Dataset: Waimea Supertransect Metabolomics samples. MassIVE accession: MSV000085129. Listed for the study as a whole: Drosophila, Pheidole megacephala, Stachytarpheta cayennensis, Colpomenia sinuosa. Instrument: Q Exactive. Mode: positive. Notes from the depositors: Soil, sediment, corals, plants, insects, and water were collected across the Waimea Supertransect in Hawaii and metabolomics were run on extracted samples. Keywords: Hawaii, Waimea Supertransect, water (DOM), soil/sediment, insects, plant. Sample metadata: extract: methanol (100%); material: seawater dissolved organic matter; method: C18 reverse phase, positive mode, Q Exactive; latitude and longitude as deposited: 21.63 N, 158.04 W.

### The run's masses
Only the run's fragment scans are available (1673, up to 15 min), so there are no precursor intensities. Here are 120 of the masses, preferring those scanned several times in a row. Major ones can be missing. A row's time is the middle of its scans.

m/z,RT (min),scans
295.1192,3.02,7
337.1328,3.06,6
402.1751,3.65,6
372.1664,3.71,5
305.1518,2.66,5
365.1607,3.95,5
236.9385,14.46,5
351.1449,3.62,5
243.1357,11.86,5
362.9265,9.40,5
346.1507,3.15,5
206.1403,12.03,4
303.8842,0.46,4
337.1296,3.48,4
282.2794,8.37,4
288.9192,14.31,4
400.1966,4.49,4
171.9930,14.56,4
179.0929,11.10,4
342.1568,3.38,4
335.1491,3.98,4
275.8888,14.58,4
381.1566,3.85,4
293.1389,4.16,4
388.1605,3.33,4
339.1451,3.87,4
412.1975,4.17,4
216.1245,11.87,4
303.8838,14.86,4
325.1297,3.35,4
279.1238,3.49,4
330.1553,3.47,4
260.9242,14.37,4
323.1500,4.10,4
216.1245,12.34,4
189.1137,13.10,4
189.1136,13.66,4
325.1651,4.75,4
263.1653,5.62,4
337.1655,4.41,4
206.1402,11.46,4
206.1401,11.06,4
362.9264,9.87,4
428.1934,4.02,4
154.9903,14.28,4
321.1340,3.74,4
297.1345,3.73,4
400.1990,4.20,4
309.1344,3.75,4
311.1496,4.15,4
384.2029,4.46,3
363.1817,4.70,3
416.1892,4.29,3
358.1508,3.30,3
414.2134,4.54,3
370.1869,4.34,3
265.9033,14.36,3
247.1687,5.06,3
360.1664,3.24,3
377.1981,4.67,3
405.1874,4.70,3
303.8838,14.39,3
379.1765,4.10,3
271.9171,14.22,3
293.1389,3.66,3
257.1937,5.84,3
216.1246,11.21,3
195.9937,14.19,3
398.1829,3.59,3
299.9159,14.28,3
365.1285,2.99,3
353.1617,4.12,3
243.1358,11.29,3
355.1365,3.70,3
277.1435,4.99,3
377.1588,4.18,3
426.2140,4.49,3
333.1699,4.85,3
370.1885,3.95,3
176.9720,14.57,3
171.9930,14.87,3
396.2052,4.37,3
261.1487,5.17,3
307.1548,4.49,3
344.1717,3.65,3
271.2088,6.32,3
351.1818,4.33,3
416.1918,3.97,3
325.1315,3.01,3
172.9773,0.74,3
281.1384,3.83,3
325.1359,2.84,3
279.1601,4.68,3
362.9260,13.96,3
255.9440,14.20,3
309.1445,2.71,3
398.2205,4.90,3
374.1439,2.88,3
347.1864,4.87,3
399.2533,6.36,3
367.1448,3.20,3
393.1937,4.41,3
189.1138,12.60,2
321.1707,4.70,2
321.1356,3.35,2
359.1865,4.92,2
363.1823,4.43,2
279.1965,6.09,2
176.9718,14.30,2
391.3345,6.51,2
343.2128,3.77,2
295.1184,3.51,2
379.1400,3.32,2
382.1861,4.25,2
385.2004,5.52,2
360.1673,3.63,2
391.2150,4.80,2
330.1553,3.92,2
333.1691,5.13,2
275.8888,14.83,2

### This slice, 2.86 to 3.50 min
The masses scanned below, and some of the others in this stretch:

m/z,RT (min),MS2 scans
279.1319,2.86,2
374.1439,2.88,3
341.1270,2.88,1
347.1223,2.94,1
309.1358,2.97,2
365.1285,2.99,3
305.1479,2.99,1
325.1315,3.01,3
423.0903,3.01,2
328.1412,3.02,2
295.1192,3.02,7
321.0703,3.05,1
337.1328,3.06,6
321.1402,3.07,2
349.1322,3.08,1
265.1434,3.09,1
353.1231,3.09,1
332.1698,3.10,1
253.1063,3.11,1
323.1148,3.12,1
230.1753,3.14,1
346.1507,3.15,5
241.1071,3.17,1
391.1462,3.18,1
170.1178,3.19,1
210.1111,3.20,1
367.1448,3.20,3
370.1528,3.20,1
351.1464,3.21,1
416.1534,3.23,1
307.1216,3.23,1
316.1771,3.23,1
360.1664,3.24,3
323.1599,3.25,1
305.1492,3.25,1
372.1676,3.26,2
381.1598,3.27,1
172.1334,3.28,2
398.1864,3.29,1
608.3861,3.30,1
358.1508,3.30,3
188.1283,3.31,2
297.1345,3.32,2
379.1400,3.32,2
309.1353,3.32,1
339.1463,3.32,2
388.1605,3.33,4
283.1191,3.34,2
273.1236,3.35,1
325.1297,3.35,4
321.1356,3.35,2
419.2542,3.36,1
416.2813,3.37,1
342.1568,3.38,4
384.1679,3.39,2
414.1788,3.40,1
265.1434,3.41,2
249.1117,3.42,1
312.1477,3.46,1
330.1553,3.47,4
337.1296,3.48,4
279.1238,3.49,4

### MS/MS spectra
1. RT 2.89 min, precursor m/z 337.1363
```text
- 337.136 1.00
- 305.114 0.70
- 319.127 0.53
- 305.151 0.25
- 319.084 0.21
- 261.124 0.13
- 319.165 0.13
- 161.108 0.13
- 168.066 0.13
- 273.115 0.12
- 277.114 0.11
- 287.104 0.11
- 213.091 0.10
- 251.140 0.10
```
Mass differences fit H2O to 319.127. Small ions: 161.108 C10H13N2+.

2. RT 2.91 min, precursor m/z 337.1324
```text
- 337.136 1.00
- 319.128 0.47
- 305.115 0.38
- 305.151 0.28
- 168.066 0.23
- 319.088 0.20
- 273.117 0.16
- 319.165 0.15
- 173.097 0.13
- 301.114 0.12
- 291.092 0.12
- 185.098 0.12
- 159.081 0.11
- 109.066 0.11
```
Mass differences fit C2H6O to 291.092, CH2O2 + H2O to 273.117. Small ions: 109.066 C7H9O+.

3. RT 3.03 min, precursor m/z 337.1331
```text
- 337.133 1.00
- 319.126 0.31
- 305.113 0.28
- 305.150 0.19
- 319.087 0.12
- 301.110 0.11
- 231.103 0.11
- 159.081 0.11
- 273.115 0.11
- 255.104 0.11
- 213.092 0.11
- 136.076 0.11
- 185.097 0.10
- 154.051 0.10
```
Small ions: 154.051 C7H8NO3+.

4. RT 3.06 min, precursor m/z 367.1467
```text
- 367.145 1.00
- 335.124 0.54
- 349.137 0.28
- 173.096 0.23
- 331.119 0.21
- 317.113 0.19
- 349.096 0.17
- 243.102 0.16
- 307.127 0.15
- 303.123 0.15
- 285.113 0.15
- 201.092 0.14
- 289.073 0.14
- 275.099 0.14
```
Tentative composition C21H20FN2O3+. This scan alone may not settle the call. Confidence 0.72.
Peaks: m/z 173.096 C12H13O+ (loss of C9H7FN2O2) | m/z 201.092 C13H13O2+ (loss of C8H7FN2O) | m/z 243.102 C15H15O3+ (loss of C6H5FN2) | m/z 275.099 C18H12FN2+ (loss of C3H8O3) | m/z 307.127 C19H16FN2O+ (loss of C2H4O2) | m/z 349.137 C21H18FN2O2+ (loss of H2O) | m/z 367.145 C21H20FN2O3+ (precursor)

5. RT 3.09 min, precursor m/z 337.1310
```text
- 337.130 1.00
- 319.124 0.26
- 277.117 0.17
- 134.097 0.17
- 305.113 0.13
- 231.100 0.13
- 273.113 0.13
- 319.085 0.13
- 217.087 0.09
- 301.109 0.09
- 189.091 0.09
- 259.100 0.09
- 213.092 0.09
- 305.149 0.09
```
Tentative composition C17H21O7+. Confidence 0.61.
Peaks: m/z 189.091 C12H13O2+ (loss of C5H8O5) | m/z 213.092 C14H13O2+ (loss of C3H8O5) | m/z 217.087 C13H13O3+ (loss of C4H8O4) | m/z 273.113 C16H17O4+ (loss of CH2O2 + H2O) | m/z 301.109 C17H17O5+ (loss of 2 H2O) | m/z 337.130 C17H21O7+ (precursor)

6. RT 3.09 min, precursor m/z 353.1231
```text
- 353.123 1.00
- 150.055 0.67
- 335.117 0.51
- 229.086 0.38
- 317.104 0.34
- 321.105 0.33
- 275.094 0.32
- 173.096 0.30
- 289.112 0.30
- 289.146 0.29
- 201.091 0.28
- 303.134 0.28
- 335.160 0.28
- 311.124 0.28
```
Tentative composition C17H21O8+. Confidence 0.71.
Peaks: m/z 173.096 C12H13O+ (loss of C5H8O7) | m/z 229.086 C14H13O3+ (loss of C3H8O5) | m/z 317.104 C17H17O6+ (loss of 2 H2O) | m/z 353.123 C17H21O8+ (precursor)
Structure candidates for C17H20O8 [M+H]+, most likely first: Perenniporide d, CCc1c(OC)cc2c(c1O)C(=O)CC1(OC)OC(=O)C(O)CC21O 5% | CC(=O)OCC12C(C=C(C)C(=O)C1O)OC1C(=O)C(O)C2(C)C12CO2 5% | other 90%

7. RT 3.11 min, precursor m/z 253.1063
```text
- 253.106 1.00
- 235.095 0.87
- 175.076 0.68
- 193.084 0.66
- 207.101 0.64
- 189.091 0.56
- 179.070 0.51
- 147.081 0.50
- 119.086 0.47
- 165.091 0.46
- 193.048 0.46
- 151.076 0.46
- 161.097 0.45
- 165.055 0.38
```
Mass differences fit CH2O2 to 207.101, CH2O2 + H2O to 189.091. Small ions: 119.086 C9H11+.

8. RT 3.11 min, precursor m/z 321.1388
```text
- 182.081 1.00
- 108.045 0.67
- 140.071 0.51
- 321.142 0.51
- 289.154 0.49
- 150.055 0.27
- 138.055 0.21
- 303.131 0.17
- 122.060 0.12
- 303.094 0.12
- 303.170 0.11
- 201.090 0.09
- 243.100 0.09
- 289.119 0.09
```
Small ions: 108.045 C6H6NO+. Tentative formulas, best first: C15H21N4O2S+, score 0.45.

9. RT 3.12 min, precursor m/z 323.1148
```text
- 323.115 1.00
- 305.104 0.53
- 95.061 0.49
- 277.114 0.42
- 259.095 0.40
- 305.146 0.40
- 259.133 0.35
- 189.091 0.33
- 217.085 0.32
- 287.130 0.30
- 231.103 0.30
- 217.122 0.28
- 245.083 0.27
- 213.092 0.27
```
Likely calcium adduct ion: CaC13H24O5Na+. Confidence 0.54.

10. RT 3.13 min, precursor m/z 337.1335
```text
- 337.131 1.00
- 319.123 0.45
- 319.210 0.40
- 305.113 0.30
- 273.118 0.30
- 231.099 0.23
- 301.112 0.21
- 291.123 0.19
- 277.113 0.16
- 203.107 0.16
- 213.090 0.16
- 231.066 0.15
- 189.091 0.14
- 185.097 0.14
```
Mass differences fit H2O to 319.123, C2H4O2 to 277.113, CH2O2 + H2O to 273.118.

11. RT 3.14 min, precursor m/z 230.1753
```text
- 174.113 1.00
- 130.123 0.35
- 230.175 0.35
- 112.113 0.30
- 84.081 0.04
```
Likely Icaridin, CCC(C)OC(=O)N1CCCCC1CCO (C12H23NO3, [M+H]+). Confidence 0.81. Likely class: Piperidines.
Peaks: m/z 84.081 C5H10N+ tetrahydropyridinium (piperidine type) | m/z 112.113 C7H14N+ (loss of C5H10O3) | m/z 130.123 C7H16NO+ (piece *N1CCCCC1CCO) | m/z 174.113 C8H16NO3+ (piece *OC(=O)N1CCCCC1CCO) | m/z 230.175 C12H24NO3+ (precursor)
Structure candidates for C12H23NO3 [M+H]+, most likely first: Icaridin, CCC(C)OC(=O)N1CCCCC1CCO 81% | other 19%

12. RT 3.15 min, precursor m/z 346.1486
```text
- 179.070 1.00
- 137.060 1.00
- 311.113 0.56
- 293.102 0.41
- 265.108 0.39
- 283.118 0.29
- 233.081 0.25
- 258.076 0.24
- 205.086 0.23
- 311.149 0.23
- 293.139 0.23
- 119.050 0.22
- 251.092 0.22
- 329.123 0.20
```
Likely formula C15H20O8 ([M+NH4]+, ion C15H24NO8+). Confidence 0.84.
Peaks: m/z 119.050 C8H7O+ | m/z 137.060 C8H9O2+ | m/z 179.070 C10H11O3+ (loss of C5H13NO5) | m/z 205.086 C12H13O3+ | m/z 233.081 C13H13O4+ | m/z 251.092 C13H15O5+ | m/z 265.108 C14H17O5+ | m/z 283.118 C14H19O6+ (loss of CH5NO2) | m/z 293.102 C15H17O6+ (loss of 2 H2O + NH3) | m/z 311.113 C15H19O7+ (loss of H2O + NH3) | m/z 329.123 C15H21O8+ (loss of NH3)

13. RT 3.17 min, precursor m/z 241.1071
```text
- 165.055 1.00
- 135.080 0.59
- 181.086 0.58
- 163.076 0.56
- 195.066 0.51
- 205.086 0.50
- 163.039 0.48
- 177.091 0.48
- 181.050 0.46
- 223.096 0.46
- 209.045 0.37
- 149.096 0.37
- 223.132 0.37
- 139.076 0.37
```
Likely formula C12H16O5 ([M+H]+, ion C12H17O5+). Confidence 1.00.
Peaks: m/z 135.080 C9H11O+ (loss of C3H6O4) | m/z 139.076 C8H11O2+ (loss of C4H6O3) | m/z 149.096 C10H13O+ (loss of C2H4O4) | m/z 163.039 C9H7O3+ | m/z 163.076 C10H11O2+ (loss of C2H6O3) | m/z 165.055 C9H9O3+ (loss of C3H8O2) | m/z 177.091 C11H13O2+ (loss of CH2O2 + H2O) | m/z 181.050 C9H9O4+ (loss of C3H8O) | m/z 181.086 C10H13O3+ (loss of C2H4O2) | m/z 195.066 C10H11O4+ (loss of C2H6O) | m/z 205.086 C12H13O3+ (loss of 2 H2O)
Structure candidates for C12H16O5 [M+H]+, most likely first: CMPF, CCCc1oc(CCC(=O)O)c(C(=O)O)c1C 13% | 3-methyl-5-carboxypropyl-2-furanpropanoic acid, Cc1cc(CCCC(=O)O)oc1CCC(=O)O 4% | CC12CC3CCCC4CC(=O)OC(O1)C43OO2 4% | 2-carboxyethyl-5-furanpentanoic acid, O=C(O)CCCCc1ccc(CCC(=O)O)o1 4% | other 75%

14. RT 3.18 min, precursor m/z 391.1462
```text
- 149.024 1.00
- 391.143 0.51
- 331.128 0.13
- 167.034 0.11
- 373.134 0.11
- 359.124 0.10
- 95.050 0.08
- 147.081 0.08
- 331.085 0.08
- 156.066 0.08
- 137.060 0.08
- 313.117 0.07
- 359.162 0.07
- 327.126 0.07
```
Mass differences fit C2H4O2 to 331.128. Small ions: 95.050 C6H7O+. Tentative formulas, best first: C14H23N4O9+, score 0.25.

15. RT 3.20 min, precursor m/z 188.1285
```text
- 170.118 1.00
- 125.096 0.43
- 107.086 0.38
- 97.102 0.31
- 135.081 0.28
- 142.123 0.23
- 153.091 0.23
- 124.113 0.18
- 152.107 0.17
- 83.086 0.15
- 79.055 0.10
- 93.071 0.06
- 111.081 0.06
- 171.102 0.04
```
[M+H]+ of C9H17NO3; best candidate, uncertain: 9-amino-9-oxononanoic acid, NC(=O)CCCCCCCC(=O)O. Confidence 0.53. Likely class: Fatty Acyls.
Peaks: m/z 79.055 C6H7+ | m/z 83.086 C6H11+ (loss of C3H7NO3) | m/z 93.071 C7H9+ | m/z 97.102 C7H13+ (loss of C2H5NO3) | m/z 107.086 C8H11+ | m/z 111.081 C7H11O+ (loss of C2H7NO2) | m/z 124.113 C8H14N+ (loss of CH2O2 + H2O) | m/z 125.096 C8H13O+ (loss of CH5NO2) | m/z 135.081 C9H11O+ (loss of 2 H2O + NH3) | m/z 142.123 C8H16NO+ (loss of CH2O2) | m/z 152.107 C9H14NO+ (loss of 2 H2O) | m/z 153.091 C9H13O2+ (loss of H2O + NH3) | m/z 170.118 C9H16NO2+ (loss of H2O)
Structure candidates for C9H17NO3 [M+H]+, most likely first: 9-amino-9-oxononanoic acid, NC(=O)CCCCCCCC(=O)O 53% | 8-amino-7-oxononanoic acid, CC(N)C(=O)CCCCCC(=O)O 7% | 8-amino-2-methyl-8-oxooctanoic acid, CC(CCCCCC(N)=O)C(=O)O 5% | other 35%

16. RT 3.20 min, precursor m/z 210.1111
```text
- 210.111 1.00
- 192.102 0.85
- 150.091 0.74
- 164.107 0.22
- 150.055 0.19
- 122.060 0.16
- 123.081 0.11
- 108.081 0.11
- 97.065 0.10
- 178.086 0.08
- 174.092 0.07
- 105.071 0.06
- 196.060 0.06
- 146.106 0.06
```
Ion formula C9H17NNaO3+; adduct and structure open. This ion alone may not settle the call.

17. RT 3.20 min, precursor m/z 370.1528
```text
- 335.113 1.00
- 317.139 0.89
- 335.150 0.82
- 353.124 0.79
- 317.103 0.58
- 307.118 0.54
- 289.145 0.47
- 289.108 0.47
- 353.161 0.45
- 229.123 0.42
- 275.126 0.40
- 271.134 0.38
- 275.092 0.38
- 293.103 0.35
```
Unknown.

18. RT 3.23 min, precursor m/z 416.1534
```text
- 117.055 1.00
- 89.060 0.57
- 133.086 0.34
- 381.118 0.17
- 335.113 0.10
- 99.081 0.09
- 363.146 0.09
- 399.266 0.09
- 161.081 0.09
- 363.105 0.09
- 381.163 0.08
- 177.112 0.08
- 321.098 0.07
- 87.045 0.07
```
Likely formula C18H22O10 ([M+NH4]+, ion C18H26NO10+). Confidence 0.84.
Peaks: m/z 87.045 C4H7O2+ | m/z 89.060 C4H9O2+ | m/z 99.081 C6H11O+ | m/z 117.055 C5H9O3+ | m/z 133.086 C6H13O3+ | m/z 161.081 C7H13O4+ | m/z 177.112 C8H17O4+ | m/z 321.098 C16H17O7+ | m/z 335.113 C17H19O7+

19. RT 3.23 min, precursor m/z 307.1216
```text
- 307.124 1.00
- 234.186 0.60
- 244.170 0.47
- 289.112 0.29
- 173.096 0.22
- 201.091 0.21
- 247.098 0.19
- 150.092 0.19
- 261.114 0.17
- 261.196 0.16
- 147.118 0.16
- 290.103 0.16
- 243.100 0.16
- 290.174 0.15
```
Mass differences fit H2O to 289.112. Small ions: 147.118 C11H15+.

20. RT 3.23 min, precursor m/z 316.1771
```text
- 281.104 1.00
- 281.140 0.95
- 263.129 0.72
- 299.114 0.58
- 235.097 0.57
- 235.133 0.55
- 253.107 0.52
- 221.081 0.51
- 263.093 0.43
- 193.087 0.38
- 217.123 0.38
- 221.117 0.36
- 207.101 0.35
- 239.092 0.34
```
Likely formula C15H22O6 ([M+NH4]+, ion C15H26NO6+). Confidence 0.98.
Peaks: m/z 217.123 C14H17O2+ | m/z 221.081 C12H13O4+ | m/z 235.097 C13H15O4+ | m/z 235.133 C14H19O3+ | m/z 239.092 C12H15O5+ | m/z 253.107 C13H17O5+ | m/z 263.129 C15H19O4+ (loss of 2 H2O + NH3) | m/z 281.140 C15H21O5+ (loss of H2O + NH3)

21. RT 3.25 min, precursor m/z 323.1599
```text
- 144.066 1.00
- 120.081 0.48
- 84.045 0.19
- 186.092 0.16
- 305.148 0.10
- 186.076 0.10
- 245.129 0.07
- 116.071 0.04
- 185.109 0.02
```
Likely formula C16H22N2O5 ([M+H]+, ion C16H23N2O5+). This scan alone may not settle the call. Confidence 0.74.
Peaks: m/z 84.045 C4H6NO+ | m/z 120.081 C8H10N+ | m/z 144.066 C6H10NO3+ (loss of C10H13NO2) | m/z 186.076 C8H12NO4+ (loss of C8H11NO) | m/z 186.092 C12H12NO+ (loss of C4H11NO4) | m/z 245.129 C14H17N2O2+ (loss of C2H6O3)

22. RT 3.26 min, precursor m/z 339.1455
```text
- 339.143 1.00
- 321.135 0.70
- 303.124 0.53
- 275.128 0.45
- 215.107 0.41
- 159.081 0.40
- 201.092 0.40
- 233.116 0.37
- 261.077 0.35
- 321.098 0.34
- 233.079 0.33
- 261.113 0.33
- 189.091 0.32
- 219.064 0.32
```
Reads as metal adduct ion. Confidence 0.52.

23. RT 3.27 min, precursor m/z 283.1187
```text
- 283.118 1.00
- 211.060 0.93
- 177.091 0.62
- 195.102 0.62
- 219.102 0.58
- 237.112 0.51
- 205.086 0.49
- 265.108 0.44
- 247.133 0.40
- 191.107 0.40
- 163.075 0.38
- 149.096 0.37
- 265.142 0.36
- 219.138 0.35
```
Ion formula C14H19O6+; adduct and structure open. Confidence 0.99.
Peaks: m/z 149.096 C10H13O+ (loss of C4H6O5) | m/z 163.075 C10H11O2+ (loss of C4H8O4) | m/z 177.091 C11H13O2+ (loss of C3H6O4) | m/z 191.107 C12H15O2+ (loss of C2H4O4) | m/z 195.102 C11H15O3+ (loss of C3H4O3) | m/z 211.060 C10H11O5+ (loss of C4H8O) | m/z 219.102 C13H15O3+ (loss of CH2O2 + H2O) | m/z 265.108 C14H17O5+ (loss of H2O) | m/z 283.118 C14H19O6+ (precursor)
Structure candidates for C14H18O6 [M+H]+, most likely first: CC1CCC2C(=O)C(=O)OC3OC4(C)CCC1C32OO4 10% | other 90%

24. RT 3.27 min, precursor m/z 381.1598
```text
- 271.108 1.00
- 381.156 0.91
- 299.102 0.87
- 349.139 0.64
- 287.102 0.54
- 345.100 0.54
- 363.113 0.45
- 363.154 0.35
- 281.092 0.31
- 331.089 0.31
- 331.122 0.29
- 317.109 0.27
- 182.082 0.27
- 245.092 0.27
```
Likely calcium adduct ion: CaC13H31N3O5S+. This scan alone may not settle the call. Confidence 0.72.

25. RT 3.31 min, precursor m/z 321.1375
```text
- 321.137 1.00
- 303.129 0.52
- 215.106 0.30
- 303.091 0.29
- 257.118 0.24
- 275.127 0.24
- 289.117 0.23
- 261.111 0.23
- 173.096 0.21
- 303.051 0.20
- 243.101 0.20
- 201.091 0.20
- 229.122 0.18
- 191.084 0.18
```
Mass differences fit H2O to 303.129.

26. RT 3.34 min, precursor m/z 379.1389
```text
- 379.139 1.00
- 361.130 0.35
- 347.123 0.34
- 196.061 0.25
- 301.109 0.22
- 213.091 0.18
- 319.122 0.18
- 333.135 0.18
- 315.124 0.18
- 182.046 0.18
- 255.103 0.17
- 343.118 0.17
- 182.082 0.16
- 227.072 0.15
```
Ion formula C19H23O8+; adduct and structure open. Confidence 0.96.
Peaks: m/z 213.091 C14H13O2+ (loss of C5H10O6) | m/z 227.072 C14H11O3+ (loss of C5H12O5) | m/z 255.103 C16H15O3+ (loss of C3H8O5) | m/z 301.109 C17H17O5+ (loss of C2H6O3) | m/z 315.124 C18H19O5+ (loss of CH2O2 + H2O) | m/z 333.135 C18H21O6+ (loss of CH2O2) | m/z 343.118 C19H19O6+ (loss of 2 H2O) | m/z 361.130 C19H21O7+ (loss of H2O) | m/z 379.139 C19H23O8+ (precursor)

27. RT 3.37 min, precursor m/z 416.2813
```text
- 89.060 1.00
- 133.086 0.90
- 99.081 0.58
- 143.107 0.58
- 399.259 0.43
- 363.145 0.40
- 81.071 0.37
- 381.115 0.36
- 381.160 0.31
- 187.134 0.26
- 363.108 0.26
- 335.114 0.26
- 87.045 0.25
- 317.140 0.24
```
Small ions: 99.081 C6H11O+, 89.060 C4H9O2+, 87.045 C4H7O2+, 81.071 C6H9+.

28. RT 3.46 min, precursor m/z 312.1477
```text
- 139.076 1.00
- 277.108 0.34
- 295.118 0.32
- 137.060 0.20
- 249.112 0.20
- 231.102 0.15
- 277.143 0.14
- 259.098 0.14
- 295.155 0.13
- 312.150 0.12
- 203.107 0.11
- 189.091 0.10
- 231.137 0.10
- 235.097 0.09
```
Unassigned.

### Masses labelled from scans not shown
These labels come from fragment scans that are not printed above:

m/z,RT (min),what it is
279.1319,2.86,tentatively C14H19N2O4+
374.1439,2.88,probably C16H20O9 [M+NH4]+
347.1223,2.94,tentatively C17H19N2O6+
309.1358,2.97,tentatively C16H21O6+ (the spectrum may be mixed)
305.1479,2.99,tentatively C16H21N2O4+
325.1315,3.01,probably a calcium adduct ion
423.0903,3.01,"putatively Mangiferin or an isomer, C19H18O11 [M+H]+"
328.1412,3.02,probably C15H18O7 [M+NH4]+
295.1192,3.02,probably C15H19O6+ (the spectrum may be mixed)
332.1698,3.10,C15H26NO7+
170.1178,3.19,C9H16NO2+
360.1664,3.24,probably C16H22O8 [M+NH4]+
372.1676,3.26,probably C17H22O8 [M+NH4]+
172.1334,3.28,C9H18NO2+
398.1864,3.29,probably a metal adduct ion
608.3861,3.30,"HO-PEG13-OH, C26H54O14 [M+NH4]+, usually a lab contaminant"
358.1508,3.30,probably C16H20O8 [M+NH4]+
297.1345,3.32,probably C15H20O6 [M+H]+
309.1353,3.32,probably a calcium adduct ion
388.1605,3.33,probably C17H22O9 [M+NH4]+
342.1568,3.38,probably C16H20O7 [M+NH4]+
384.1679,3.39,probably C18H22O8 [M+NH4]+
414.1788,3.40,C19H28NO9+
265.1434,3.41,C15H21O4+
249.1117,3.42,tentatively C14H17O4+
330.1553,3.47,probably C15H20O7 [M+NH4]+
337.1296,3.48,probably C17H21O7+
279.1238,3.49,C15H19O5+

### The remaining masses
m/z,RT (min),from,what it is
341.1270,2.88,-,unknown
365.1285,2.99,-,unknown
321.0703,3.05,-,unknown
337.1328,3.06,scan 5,tentatively C17H21O7+
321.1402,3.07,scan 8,unknown
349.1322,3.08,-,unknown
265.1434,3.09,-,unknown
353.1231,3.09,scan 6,tentatively C17H21O8+
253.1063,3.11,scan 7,unknown
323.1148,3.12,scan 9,probably a calcium adduct ion
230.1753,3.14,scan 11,"likely Icaridin, C12H23NO3 [M+H]+"
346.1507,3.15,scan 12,probably C15H20O8 [M+NH4]+
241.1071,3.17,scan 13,probably C12H16O5 [M+H]+
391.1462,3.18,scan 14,unknown
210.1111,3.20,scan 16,probably C9H17NNaO3+
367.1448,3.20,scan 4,tentatively C21H20FN2O3+
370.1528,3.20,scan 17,unknown
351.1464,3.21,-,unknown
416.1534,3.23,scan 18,probably C18H22O10 [M+NH4]+
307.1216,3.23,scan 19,unknown
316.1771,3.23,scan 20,probably C15H22O6 [M+NH4]+
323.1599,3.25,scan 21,probably C16H22N2O5 [M+H]+
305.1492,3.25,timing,probably [M+H-H2O]+ of the molecule that gives 323.1599 (C16H22N2O5)
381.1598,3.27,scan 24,probably a calcium adduct ion
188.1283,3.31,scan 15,"tentatively 9-amino-9-oxononanoic acid, C9H17NO3 [M+H]+"
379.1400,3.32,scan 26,C19H23O8+
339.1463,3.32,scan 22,probably a metal adduct ion
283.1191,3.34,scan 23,C14H19O6+
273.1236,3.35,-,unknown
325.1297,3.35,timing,probably [M+H]+ of the molecule that gives 342.1568 (C16H20O7)
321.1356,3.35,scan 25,unknown
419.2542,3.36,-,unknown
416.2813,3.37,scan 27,unknown
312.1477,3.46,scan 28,unknown

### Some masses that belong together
- At 3.25 min, 2 masses probably come from one molecule, C16H22N2O5: 323.1599 [M+H]+ and 305.1492 [M+H-H2O]+.
- At 3.38 min, 2 masses probably come from one molecule, C16H20O7: 342.1568 [M+NH4]+ and 325.1297 [M+H]+.